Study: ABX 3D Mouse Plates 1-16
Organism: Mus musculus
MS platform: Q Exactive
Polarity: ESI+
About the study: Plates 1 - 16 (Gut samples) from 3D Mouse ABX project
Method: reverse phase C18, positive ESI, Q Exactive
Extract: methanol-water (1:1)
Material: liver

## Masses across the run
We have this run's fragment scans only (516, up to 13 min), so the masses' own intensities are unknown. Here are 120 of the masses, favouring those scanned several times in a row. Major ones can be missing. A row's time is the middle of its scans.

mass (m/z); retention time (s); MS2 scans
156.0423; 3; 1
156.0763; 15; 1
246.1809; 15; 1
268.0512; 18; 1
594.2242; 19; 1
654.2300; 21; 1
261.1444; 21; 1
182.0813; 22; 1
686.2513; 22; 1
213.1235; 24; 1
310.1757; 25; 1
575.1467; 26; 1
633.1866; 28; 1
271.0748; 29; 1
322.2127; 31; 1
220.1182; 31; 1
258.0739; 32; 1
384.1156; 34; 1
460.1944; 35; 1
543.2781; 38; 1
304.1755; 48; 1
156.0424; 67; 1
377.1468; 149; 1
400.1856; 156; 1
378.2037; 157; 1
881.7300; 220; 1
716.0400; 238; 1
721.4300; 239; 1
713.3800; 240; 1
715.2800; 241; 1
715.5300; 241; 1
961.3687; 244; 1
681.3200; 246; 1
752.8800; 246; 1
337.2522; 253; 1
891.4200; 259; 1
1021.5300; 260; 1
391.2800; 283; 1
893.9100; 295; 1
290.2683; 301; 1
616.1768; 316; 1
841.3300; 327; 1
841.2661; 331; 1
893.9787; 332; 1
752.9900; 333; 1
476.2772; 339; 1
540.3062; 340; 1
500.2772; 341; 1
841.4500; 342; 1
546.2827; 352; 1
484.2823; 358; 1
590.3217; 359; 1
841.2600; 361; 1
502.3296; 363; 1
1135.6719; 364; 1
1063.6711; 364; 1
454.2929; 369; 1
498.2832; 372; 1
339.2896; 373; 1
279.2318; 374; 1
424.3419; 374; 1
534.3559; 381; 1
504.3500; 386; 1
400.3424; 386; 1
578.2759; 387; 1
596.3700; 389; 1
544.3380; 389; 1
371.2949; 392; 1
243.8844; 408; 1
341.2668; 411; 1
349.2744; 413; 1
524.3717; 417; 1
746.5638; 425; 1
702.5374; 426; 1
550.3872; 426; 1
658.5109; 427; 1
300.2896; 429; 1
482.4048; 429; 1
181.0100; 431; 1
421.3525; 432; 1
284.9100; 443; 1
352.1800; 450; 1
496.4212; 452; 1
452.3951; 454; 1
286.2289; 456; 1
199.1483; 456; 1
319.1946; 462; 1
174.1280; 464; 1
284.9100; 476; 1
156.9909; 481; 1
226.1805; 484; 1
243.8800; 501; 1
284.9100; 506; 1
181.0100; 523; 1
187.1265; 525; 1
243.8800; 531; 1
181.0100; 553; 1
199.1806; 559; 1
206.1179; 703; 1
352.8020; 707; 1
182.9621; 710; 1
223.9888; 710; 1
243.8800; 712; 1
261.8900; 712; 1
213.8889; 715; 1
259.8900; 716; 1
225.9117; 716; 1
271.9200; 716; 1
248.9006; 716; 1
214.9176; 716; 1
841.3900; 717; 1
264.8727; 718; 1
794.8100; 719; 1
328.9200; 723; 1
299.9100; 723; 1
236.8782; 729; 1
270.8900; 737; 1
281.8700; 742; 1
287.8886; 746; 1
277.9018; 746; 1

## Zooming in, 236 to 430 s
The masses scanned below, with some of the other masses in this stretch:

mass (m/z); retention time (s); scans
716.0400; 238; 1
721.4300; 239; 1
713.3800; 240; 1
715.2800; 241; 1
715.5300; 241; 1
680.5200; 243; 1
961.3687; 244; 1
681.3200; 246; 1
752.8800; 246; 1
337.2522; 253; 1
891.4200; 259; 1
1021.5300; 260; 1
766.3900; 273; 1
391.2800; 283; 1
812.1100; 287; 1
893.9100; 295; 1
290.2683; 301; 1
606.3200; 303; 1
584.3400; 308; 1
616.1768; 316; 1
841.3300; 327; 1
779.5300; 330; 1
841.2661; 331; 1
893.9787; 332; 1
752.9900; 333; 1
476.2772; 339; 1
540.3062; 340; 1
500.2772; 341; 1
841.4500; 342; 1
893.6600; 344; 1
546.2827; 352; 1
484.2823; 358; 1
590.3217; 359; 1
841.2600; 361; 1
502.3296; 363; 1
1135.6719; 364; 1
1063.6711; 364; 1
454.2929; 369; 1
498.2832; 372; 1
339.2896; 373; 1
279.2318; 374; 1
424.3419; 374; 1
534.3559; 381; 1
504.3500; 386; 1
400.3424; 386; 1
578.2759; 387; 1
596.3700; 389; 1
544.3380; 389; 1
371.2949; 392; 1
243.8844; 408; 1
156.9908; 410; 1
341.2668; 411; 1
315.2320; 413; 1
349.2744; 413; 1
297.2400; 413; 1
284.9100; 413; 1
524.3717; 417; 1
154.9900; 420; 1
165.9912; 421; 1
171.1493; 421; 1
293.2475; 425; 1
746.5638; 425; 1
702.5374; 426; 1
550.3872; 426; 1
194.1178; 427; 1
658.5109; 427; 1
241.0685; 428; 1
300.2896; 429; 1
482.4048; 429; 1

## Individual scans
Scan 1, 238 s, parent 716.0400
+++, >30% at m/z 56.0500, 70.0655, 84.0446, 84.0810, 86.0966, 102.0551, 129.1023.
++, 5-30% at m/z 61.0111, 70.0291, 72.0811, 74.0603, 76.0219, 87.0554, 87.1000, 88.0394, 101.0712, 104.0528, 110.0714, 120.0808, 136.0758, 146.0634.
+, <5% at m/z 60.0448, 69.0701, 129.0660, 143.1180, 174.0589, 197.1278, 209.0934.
By mass alone: 136.0758 C8H10NO+, 129.1023 C6H13N2O+, 120.0808 C8H10N+, 110.0714 C5H8N3+, 102.0551 C4H8NO2+, 101.0712 C4H9N2O+, 88.0394 C3H6NO2+, 87.0554 C3H7N2O+, 86.0966 C5H12N+, 84.0810 C5H10N+, 84.0446 C4H6NO+, 74.0603 C3H8NO+, 72.0811 C4H10N+, 70.0655 C4H8N+, 70.0291 C3H4NO+, 56.0500 C3H6N+. Often a marker: 120.0808 (phenylalanine immonium), 86.0966 (leucine or isoleucine immonium), 84.0810 (lysine or pipecolate immonium); isomers are possible. No confident formula. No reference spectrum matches.

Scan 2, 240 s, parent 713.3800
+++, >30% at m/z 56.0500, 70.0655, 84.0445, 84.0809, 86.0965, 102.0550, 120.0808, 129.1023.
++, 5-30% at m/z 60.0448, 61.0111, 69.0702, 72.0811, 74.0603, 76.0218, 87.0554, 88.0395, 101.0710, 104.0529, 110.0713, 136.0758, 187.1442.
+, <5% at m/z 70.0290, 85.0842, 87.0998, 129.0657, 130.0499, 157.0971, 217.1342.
By mass alone: 136.0758 C8H10NO+, 129.1023 C6H13N2O+, 120.0808 C8H10N+, 110.0713 C5H8N3+, 102.0550 C4H8NO2+, 101.0710 C4H9N2O+, 88.0395 C3H6NO2+, 87.0554 C3H7N2O+, 86.0965 C5H12N+, 84.0809 C5H10N+, 84.0445 C4H6NO+, 74.0603 C3H8NO+, 72.0811 C4H10N+, 70.0655 C4H8N+, 69.0702 C5H9+, 60.0448 C2H6NO+, 56.0500 C3H6N+. Often a marker: 120.0808 (phenylalanine immonium), 86.0965 (leucine or isoleucine immonium), 84.0809 (lysine or pipecolate immonium); isomers are possible. Tentative formulas, best first: C43H57N2O3S2+, score 0.28. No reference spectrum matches.

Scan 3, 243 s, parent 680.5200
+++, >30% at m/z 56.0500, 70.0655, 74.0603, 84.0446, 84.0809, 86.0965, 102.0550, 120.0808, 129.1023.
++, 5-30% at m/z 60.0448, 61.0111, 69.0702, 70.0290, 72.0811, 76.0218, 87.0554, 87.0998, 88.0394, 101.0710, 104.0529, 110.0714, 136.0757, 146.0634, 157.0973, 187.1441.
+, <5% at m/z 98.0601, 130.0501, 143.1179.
By mass alone: 157.0973 C7H13N2O2+, 136.0757 C8H10NO+, 129.1023 C6H13N2O+, 120.0808 C8H10N+, 110.0714 C5H8N3+, 102.0550 C4H8NO2+, 101.0710 C4H9N2O+, 88.0394 C3H6NO2+, 87.0554 C3H7N2O+, 86.0965 C5H12N+, 84.0809 C5H10N+, 84.0446 C4H6NO+, 74.0603 C3H8NO+, 72.0811 C4H10N+, 70.0655 C4H8N+, 70.0290 C3H4NO+, 69.0702 C5H9+, 60.0448 C2H6NO+, 56.0500 C3H6N+. Often a marker: 120.0808 (phenylalanine immonium), 86.0965 (leucine or isoleucine immonium), 84.0809 (lysine or pipecolate immonium); isomers are possible. No confident formula. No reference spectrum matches.

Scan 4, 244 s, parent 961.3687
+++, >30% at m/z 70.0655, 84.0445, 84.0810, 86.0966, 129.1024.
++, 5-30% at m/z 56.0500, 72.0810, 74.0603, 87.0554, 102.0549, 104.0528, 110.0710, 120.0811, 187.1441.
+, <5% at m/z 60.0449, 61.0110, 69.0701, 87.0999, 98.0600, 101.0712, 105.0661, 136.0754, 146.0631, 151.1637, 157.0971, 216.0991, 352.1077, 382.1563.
By mass alone: 129.1024 C6H13N2O+, 120.0811 C8H10N+, 110.0710 C5H8N3+, 102.0549 C4H8NO2+, 87.0554 C3H7N2O+, 86.0966 C5H12N+, 84.0810 C5H10N+, 84.0445 C4H6NO+, 74.0603 C3H8NO+, 72.0810 C4H10N+, 70.0655 C4H8N+, 56.0500 C3H6N+. Often a marker: 120.0811 (phenylalanine immonium), 86.0966 (leucine or isoleucine immonium), 84.0810 (lysine or pipecolate immonium); isomers are possible. No confident formula. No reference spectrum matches.

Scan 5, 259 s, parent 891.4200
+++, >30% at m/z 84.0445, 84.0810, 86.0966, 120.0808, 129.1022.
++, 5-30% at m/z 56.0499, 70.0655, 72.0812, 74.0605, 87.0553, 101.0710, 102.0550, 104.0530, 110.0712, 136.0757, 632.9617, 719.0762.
By mass alone: 136.0757 C8H10NO+, 129.1022 C6H13N2O+, 120.0808 C8H10N+, 110.0712 C5H8N3+, 102.0550 C4H8NO2+, 101.0710 C4H9N2O+, 87.0553 C3H7N2O+, 86.0966 C5H12N+, 84.0810 C5H10N+, 84.0445 C4H6NO+, 74.0605 C3H8NO+, 72.0812 C4H10N+, 70.0655 C4H8N+, 56.0499 C3H6N+. Often a marker: 120.0808 (phenylalanine immonium), 86.0966 (leucine or isoleucine immonium), 84.0810 (lysine or pipecolate immonium); isomers are possible. No confident formula. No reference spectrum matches.

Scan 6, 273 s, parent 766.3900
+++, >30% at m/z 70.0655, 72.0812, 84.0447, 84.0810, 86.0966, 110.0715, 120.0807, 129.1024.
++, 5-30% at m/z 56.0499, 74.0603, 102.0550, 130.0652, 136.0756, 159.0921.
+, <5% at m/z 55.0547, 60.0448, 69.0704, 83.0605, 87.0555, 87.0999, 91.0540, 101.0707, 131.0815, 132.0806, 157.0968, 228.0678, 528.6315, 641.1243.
By mass alone: 159.0921 C10H11N2+, 136.0756 C8H10NO+, 130.0652 C9H8N+, 129.1024 C6H13N2O+, 120.0807 C8H10N+, 110.0715 C5H8N3+, 102.0550 C4H8NO2+, 86.0966 C5H12N+, 84.0810 C5H10N+, 84.0447 C4H6NO+, 74.0603 C3H8NO+, 72.0812 C4H10N+, 70.0655 C4H8N+, 56.0499 C3H6N+. Often a marker: 136.0756 (tyrosine immonium), 120.0807 (phenylalanine immonium), 110.0715 (histidine immonium); isomers are possible. No confident formula. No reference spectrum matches.

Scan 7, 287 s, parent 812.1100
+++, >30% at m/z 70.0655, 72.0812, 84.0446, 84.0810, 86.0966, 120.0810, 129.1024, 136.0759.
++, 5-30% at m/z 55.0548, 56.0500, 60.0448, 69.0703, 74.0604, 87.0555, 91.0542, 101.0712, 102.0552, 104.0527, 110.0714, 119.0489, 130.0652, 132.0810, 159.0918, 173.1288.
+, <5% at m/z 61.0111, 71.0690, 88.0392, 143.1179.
By mass alone: 173.1288 C8H17N2O2+, 159.0918 C10H11N2+, 136.0759 C8H10NO+, 132.0810 C9H10N+, 130.0652 C9H8N+, 129.1024 C6H13N2O+, 120.0810 C8H10N+, 110.0714 C5H8N3+, 102.0552 C4H8NO2+, 101.0712 C4H9N2O+, 91.0542 C7H7+, 87.0555 C3H7N2O+, 86.0966 C5H12N+, 84.0810 C5H10N+, 84.0446 C4H6NO+, 74.0604 C3H8NO+, 72.0812 C4H10N+, 70.0655 C4H8N+, 69.0703 C5H9+, 60.0448 C2H6NO+, 56.0500 C3H6N+, 55.0548 C4H7+. Often a marker: 159.0918 (tryptophan immonium), 136.0759 (tyrosine immonium), 120.0810 (phenylalanine immonium); isomers are possible. No confident formula. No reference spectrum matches.

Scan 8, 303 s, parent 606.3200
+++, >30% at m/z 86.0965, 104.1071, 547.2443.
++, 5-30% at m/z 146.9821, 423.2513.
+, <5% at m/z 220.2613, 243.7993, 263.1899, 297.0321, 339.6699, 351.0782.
A weak lead: LPC 22:6;O, C30H50NO8P, [M+Na]+. Confidence 0.59.
Peak assignments:
- 86.0965 C5H12N+
- 104.1071 C5H14NO+
- 146.9821 C2H5NaO4P+
- 547.2443 C27H41NaO8P+ loss of C3H9N

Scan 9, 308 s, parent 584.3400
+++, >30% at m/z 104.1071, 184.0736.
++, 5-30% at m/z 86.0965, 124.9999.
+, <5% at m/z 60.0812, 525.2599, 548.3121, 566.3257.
Appears at about the same time as scan 8, and the two masses fit one molecule, C30H50NO8P, as [M+Na]+ there and [M+H]+ here. Going by this scan only: By mass alone: 104.1071 C5H14NO+, 86.0965 C5H12N+. Often a marker: 104.1071 (choline); isomers are possible. No confident formula. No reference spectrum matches.

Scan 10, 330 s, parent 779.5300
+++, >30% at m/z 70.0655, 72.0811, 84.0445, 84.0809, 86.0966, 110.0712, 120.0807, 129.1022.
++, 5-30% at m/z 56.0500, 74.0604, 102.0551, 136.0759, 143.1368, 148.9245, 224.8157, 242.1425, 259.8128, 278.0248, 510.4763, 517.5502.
By mass alone: 136.0759 C8H10NO+, 129.1022 C6H13N2O+, 120.0807 C8H10N+, 110.0712 C5H8N3+, 102.0551 C4H8NO2+, 86.0966 C5H12N+, 84.0809 C5H10N+, 84.0445 C4H6NO+, 74.0604 C3H8NO+, 72.0811 C4H10N+, 70.0655 C4H8N+, 56.0500 C3H6N+. Often a marker: 136.0759 (tyrosine immonium), 120.0807 (phenylalanine immonium), 110.0712 (histidine immonium); isomers are possible. No confident formula. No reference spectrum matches.

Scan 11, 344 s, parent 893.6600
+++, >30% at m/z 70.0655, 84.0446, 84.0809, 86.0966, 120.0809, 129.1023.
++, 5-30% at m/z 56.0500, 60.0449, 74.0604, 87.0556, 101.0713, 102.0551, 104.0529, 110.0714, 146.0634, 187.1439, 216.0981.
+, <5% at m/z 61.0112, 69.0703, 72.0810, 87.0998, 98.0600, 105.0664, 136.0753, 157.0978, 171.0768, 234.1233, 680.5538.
By mass alone: 129.1023 C6H13N2O+, 120.0809 C8H10N+, 110.0714 C5H8N3+, 102.0551 C4H8NO2+, 101.0713 C4H9N2O+, 87.0556 C3H7N2O+, 86.0966 C5H12N+, 84.0809 C5H10N+, 84.0446 C4H6NO+, 74.0604 C3H8NO+, 70.0655 C4H8N+, 60.0449 C2H6NO+, 56.0500 C3H6N+. Often a marker: 120.0809 (phenylalanine immonium), 86.0966 (leucine or isoleucine immonium), 84.0809 (lysine or pipecolate immonium); isomers are possible. No confident formula. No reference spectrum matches.

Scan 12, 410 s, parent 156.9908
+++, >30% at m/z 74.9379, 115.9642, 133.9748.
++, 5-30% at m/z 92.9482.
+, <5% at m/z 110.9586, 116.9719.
Reads as inorganic or metal-containing ion. Confidence 0.80.

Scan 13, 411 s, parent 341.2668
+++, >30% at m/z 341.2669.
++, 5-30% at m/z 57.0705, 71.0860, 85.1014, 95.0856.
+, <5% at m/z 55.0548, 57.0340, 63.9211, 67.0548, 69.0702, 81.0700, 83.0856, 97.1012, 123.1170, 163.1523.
By mass alone: 123.1170 C9H15+, 97.1012 C7H13+, 95.0856 C7H11+, 85.1014 C6H13+, 83.0856 C6H11+, 81.0700 C6H9+, 71.0860 C5H11+, 69.0702 C5H9+, 67.0548 C5H7+, 57.0705 C4H9+, 57.0340 C3H5O+, 55.0548 C4H7+. Tentative formulas, best first: C18H38NaO4+, score 0.17. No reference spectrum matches.

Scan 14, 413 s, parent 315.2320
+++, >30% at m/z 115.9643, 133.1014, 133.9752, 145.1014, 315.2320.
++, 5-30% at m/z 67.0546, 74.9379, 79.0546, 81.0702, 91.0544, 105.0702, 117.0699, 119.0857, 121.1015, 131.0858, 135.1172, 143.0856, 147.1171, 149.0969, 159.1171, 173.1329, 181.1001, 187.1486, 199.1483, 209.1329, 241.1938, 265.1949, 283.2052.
Composition C21H31O2+; not identified further. This scan alone may not settle the call. Confidence 0.90.
Peak assignments:
- 67.0546 C5H7+
- 79.0546 C6H7+
- 81.0702 C6H9+
- 91.0544 C7H7+
- 105.0702 C8H9+
- 117.0699 C9H9+
- 119.0857 C9H11+
- 121.1015 C9H13+
- 131.0858 C10H11+
- 133.1014 C10H13+
- 135.1172 C10H15+
- 143.0856 C11H11+
- 145.1014 C11H13+
- 147.1171 C11H15+
- 149.0969 C10H13O+
- 159.1171 C12H15+
- 173.1329 C13H17+
- 187.1486 C14H19+
- 199.1483 C15H19+
- 265.1949 C20H25+
- 283.2052 C20H27O+ loss of CH4O
- 315.2320 C21H31O2+ (precursor)

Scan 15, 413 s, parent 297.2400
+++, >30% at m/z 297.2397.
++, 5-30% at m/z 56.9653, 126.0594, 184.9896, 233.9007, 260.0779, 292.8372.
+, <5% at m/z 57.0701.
Reads as inorganic or metal-containing ion. This scan alone may not settle the call. Confidence 0.78.

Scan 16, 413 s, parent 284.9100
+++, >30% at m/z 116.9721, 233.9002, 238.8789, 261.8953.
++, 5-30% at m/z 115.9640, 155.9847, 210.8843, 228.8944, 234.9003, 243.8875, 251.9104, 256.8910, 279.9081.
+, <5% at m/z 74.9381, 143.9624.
Reads as inorganic or metal-containing ion. Confidence 0.80.

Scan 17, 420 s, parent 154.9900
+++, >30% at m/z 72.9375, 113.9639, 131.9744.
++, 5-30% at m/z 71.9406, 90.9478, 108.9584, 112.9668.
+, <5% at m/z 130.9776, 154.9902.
Reads as inorganic or metal-containing ion. Confidence 0.80.

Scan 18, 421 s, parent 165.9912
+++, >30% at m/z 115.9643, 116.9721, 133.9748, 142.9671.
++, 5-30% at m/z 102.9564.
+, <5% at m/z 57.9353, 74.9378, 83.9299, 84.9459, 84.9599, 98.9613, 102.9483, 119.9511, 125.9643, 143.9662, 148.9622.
Reads as inorganic or metal-containing ion. Confidence 0.80.

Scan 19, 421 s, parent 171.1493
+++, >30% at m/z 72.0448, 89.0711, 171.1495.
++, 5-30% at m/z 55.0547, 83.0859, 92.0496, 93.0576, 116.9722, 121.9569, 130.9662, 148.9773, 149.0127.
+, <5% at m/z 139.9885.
[M+H]+ of C9H18N2O; best candidate, uncertain: 3-Cyclohexyl-1,1-dimethylurea, CN(C)C(=O)NC1CCCCC1. Confidence 0.58.
Peak assignments:
- 55.0547 C4H7+
- 72.0448 C3H6NO+ loss of C6H13N
- 83.0859 C6H11+ loss of C3H8N2O
- 89.0711 C3H9N2O+ loss of C6H10
- 92.0496 C6H6N+
- 171.1495 C9H19N2O+ (precursor)
Ranked candidates for C9H18N2O [M+H]+:
- 3-Cyclohexyl-1,1-dimethylurea, CN(C)C(=O)NC1CCCCC1, p=0.58
- other, p=0.42

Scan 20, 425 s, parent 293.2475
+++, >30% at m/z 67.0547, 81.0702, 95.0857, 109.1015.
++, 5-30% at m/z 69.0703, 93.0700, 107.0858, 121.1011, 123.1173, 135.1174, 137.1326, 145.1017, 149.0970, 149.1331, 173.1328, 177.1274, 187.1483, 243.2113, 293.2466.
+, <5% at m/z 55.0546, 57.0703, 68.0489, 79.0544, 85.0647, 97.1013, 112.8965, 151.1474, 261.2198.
A weak lead: FA 18:3 methyl ester, C19H32O2, [M+H]+. Confidence 0.53.
Peak assignments:
- 67.0547 C5H7+
- 69.0703 C5H9+
- 79.0544 C6H7+
- 81.0702 C6H9+
- 85.0647 C5H9O+
- 93.0700 C7H9+
- 95.0857 C7H11+
- 97.1013 C7H13+
- 107.0858 C8H11+
- 109.1015 C8H13+
- 121.1011 C9H13+
- 123.1173 C9H15+
- 135.1174 C10H15+
- 137.1326 C10H17+
- 145.1017 C11H13+
- 149.0970 C10H13O+
- 149.1331 C11H17+
- 151.1474 C11H19+
- 177.1274 C12H17O+
- 243.2113 C18H27+
- 293.2466 C19H33O2+ (precursor)

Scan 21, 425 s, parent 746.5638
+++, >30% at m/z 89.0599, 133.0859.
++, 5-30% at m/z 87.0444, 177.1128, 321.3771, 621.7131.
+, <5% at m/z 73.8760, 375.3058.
Likely formula C37H76O13 ([M+NH4]+, ion C37H80NO13+). Confidence 0.89. Class: Organooxygen compounds.
Peak assignments:
- 87.0444 C4H7O2+
- 89.0599 C4H9O2+
- 133.0859 C6H13O3+
- 177.1128 C8H17O4+
- 375.3058 C28H39+
Ranked candidates for C37H76O13 [M+NH4]+:
- CCCCCCCCCCCCCOCCOCCOCCOCCOCCOCCOCCOCCOCCOCCOCCOCCO, p=0.46
- CC(C)CCCCCCCCCCOCCOCCOCCOCCOCCOCCOCCOCCOCCOCCOCCOCCO, p=0.04
- other, p=0.50

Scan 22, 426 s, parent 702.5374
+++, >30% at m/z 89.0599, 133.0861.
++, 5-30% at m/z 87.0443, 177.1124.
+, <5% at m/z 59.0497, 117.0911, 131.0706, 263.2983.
Best ion formula, uncertain: C35H76NO12+. Confidence 0.58.
Peak assignments:
- 87.0443 C4H7O2+
- 89.0599 C4H9O2+
- 133.0861 C6H13O3+
- 177.1124 C8H17O4+
Ranked candidates for C35H72O12 [M+NH4]+:
- CCCCCCCCCCCCCOCCOCCOCCOCCOCCOCCOCCOCCOCCOCCOCCO, p=0.41
- other, p=0.59

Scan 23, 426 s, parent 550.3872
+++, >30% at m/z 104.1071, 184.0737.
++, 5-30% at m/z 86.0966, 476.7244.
Likely formula C28H56NO7P ([M+H]+, ion C28H57NO7P+). Confidence 0.82. Class: Glycerophospholipids.
Peak assignments:
- 86.0966 C5H12N+
- 104.1071 C5H14NO+
- 184.0737 C5H15NO4P+

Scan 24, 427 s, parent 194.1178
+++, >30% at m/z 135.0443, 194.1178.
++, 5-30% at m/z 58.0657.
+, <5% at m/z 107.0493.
[M]+ of C11H16NO2; best candidate, uncertain: (4-carboxyphenyl)methyl-trimethylazanium, C[N+](C)(C)Cc1ccc(C(=O)O)cc1. Confidence 0.58.
Peak assignments:
- 58.0657 C3H8N+
- 107.0493 C7H7O+ loss of C4H9NO
- 135.0443 C8H7O2+ loss of C3H9N
- 194.1178 C11H16NO2+ (precursor)
Ranked candidates for C11H16NO2 [M]+:
- (4-carboxyphenyl)methyl-trimethylazanium, C[N+](C)(C)Cc1ccc(C(=O)O)cc1, p=0.58
- (3-carboxyphenyl)methyl-trimethylazanium, C[N+](C)(C)Cc1cccc(C(=O)O)c1, p=0.06
- other, p=0.36

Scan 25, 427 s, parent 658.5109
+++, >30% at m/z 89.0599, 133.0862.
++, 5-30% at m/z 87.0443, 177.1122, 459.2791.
Likely formula C33H68O11 ([M+NH4]+, ion C33H72NO11+). Confidence 0.78. Class: Organooxygen compounds.
Peak assignments:
- 87.0443 C4H7O2+
- 89.0599 C4H9O2+
- 133.0862 C6H13O3+
- 177.1122 C8H17O4+
- 459.2791 C20H43O11+
Ranked candidates for C33H68O11 [M+NH4]+:
- C13-Alcohol-10-ethoxylate, CCCCCCCCCCCCCOCCOCCOCCOCCOCCOCCOCCOCCOCCOCCO, p=0.23
- CCCCCCCCCCCC(C)OCCOCCOCCOCCOCCOCCOCCOCCOCCOCCO, p=0.20
- CC(C)CCCCCCCCCCOCCOCCOCCOCCOCCOCCOCCOCCOCCOCCO, p=0.05
- other, p=0.52

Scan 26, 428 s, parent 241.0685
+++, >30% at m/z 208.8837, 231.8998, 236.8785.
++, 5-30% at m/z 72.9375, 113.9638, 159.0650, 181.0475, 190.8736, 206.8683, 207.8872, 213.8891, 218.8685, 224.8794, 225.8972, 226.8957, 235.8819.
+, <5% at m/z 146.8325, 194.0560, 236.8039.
Reads as inorganic or metal-containing ion. Confidence 0.80.

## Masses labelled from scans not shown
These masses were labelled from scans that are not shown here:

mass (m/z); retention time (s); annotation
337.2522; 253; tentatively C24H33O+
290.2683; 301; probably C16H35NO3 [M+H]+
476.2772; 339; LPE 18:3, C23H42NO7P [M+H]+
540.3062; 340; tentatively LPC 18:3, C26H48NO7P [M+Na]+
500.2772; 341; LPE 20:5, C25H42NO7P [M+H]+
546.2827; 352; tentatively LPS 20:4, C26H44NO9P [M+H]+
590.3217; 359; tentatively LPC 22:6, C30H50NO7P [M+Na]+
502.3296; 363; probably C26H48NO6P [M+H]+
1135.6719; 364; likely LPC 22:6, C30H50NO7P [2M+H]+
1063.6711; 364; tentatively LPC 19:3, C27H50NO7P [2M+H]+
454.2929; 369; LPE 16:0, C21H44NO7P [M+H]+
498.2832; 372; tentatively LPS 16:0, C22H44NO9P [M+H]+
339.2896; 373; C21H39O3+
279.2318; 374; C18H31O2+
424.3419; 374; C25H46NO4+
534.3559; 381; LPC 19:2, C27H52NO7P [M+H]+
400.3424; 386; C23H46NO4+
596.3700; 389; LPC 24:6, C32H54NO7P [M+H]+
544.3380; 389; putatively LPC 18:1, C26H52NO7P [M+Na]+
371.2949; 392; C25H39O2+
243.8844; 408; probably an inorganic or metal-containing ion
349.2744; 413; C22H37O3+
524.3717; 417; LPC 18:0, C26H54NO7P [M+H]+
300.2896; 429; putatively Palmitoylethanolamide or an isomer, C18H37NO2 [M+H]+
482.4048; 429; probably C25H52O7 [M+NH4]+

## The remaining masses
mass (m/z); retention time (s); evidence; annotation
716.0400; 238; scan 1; unlabelled
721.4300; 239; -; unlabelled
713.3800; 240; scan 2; unlabelled
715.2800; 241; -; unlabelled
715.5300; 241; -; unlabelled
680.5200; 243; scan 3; unlabelled
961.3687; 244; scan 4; unlabelled
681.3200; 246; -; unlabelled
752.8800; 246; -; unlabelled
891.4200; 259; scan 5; unlabelled
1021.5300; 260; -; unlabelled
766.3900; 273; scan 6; unlabelled
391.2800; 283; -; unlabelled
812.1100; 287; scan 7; unlabelled
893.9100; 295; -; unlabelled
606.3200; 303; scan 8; tentatively LPC 22:6;O, C30H50NO8P [M+Na]+
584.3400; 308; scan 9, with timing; probably [M+H]+ of the molecule that gives 606.3200 (tentatively LPC 22:6;O)
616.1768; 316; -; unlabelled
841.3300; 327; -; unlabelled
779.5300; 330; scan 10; unlabelled
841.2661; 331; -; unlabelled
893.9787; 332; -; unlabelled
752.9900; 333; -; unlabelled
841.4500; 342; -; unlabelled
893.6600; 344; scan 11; unlabelled
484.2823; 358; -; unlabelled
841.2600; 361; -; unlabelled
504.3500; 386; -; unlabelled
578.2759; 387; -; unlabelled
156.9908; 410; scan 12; probably an inorganic or metal-containing ion
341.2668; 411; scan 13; unlabelled
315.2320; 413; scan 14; probably C21H31O2+
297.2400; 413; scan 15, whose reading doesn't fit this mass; unlabelled
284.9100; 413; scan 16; probably an inorganic or metal-containing ion
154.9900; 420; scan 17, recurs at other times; probably an inorganic or metal-containing ion (perhaps background, or a peak's tail)
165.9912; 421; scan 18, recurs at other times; probably an inorganic or metal-containing ion (perhaps background, or a peak's tail)
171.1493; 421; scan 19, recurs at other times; tentatively 3-Cyclohexyl-1,1-dimethylurea, C9H18N2O [M+H]+ (perhaps background, or a peak's tail)
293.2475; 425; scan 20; tentatively FA 18:3 methyl ester, C19H32O2 [M+H]+
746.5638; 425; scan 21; probably C37H76O13 [M+NH4]+
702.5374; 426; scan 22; tentatively C35H76NO12+
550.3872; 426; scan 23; probably C28H56NO7P [M+H]+
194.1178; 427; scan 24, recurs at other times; tentatively (4-carboxyphenyl)methyl-trimethylazanium, C11H16NO2 [M]+, usually a lab contaminant (perhaps background, or a peak's tail)
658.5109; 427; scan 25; probably C33H68O11 [M+NH4]+
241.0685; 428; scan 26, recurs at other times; probably an inorganic or metal-containing ion (perhaps background, or a peak's tail)

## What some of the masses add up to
- At 303 s, 2 masses probably come from one molecule, tentatively LPC 22:6;O (C30H50NO8P): 606.3200 [M+Na]+ and 584.3400 [M+H]+.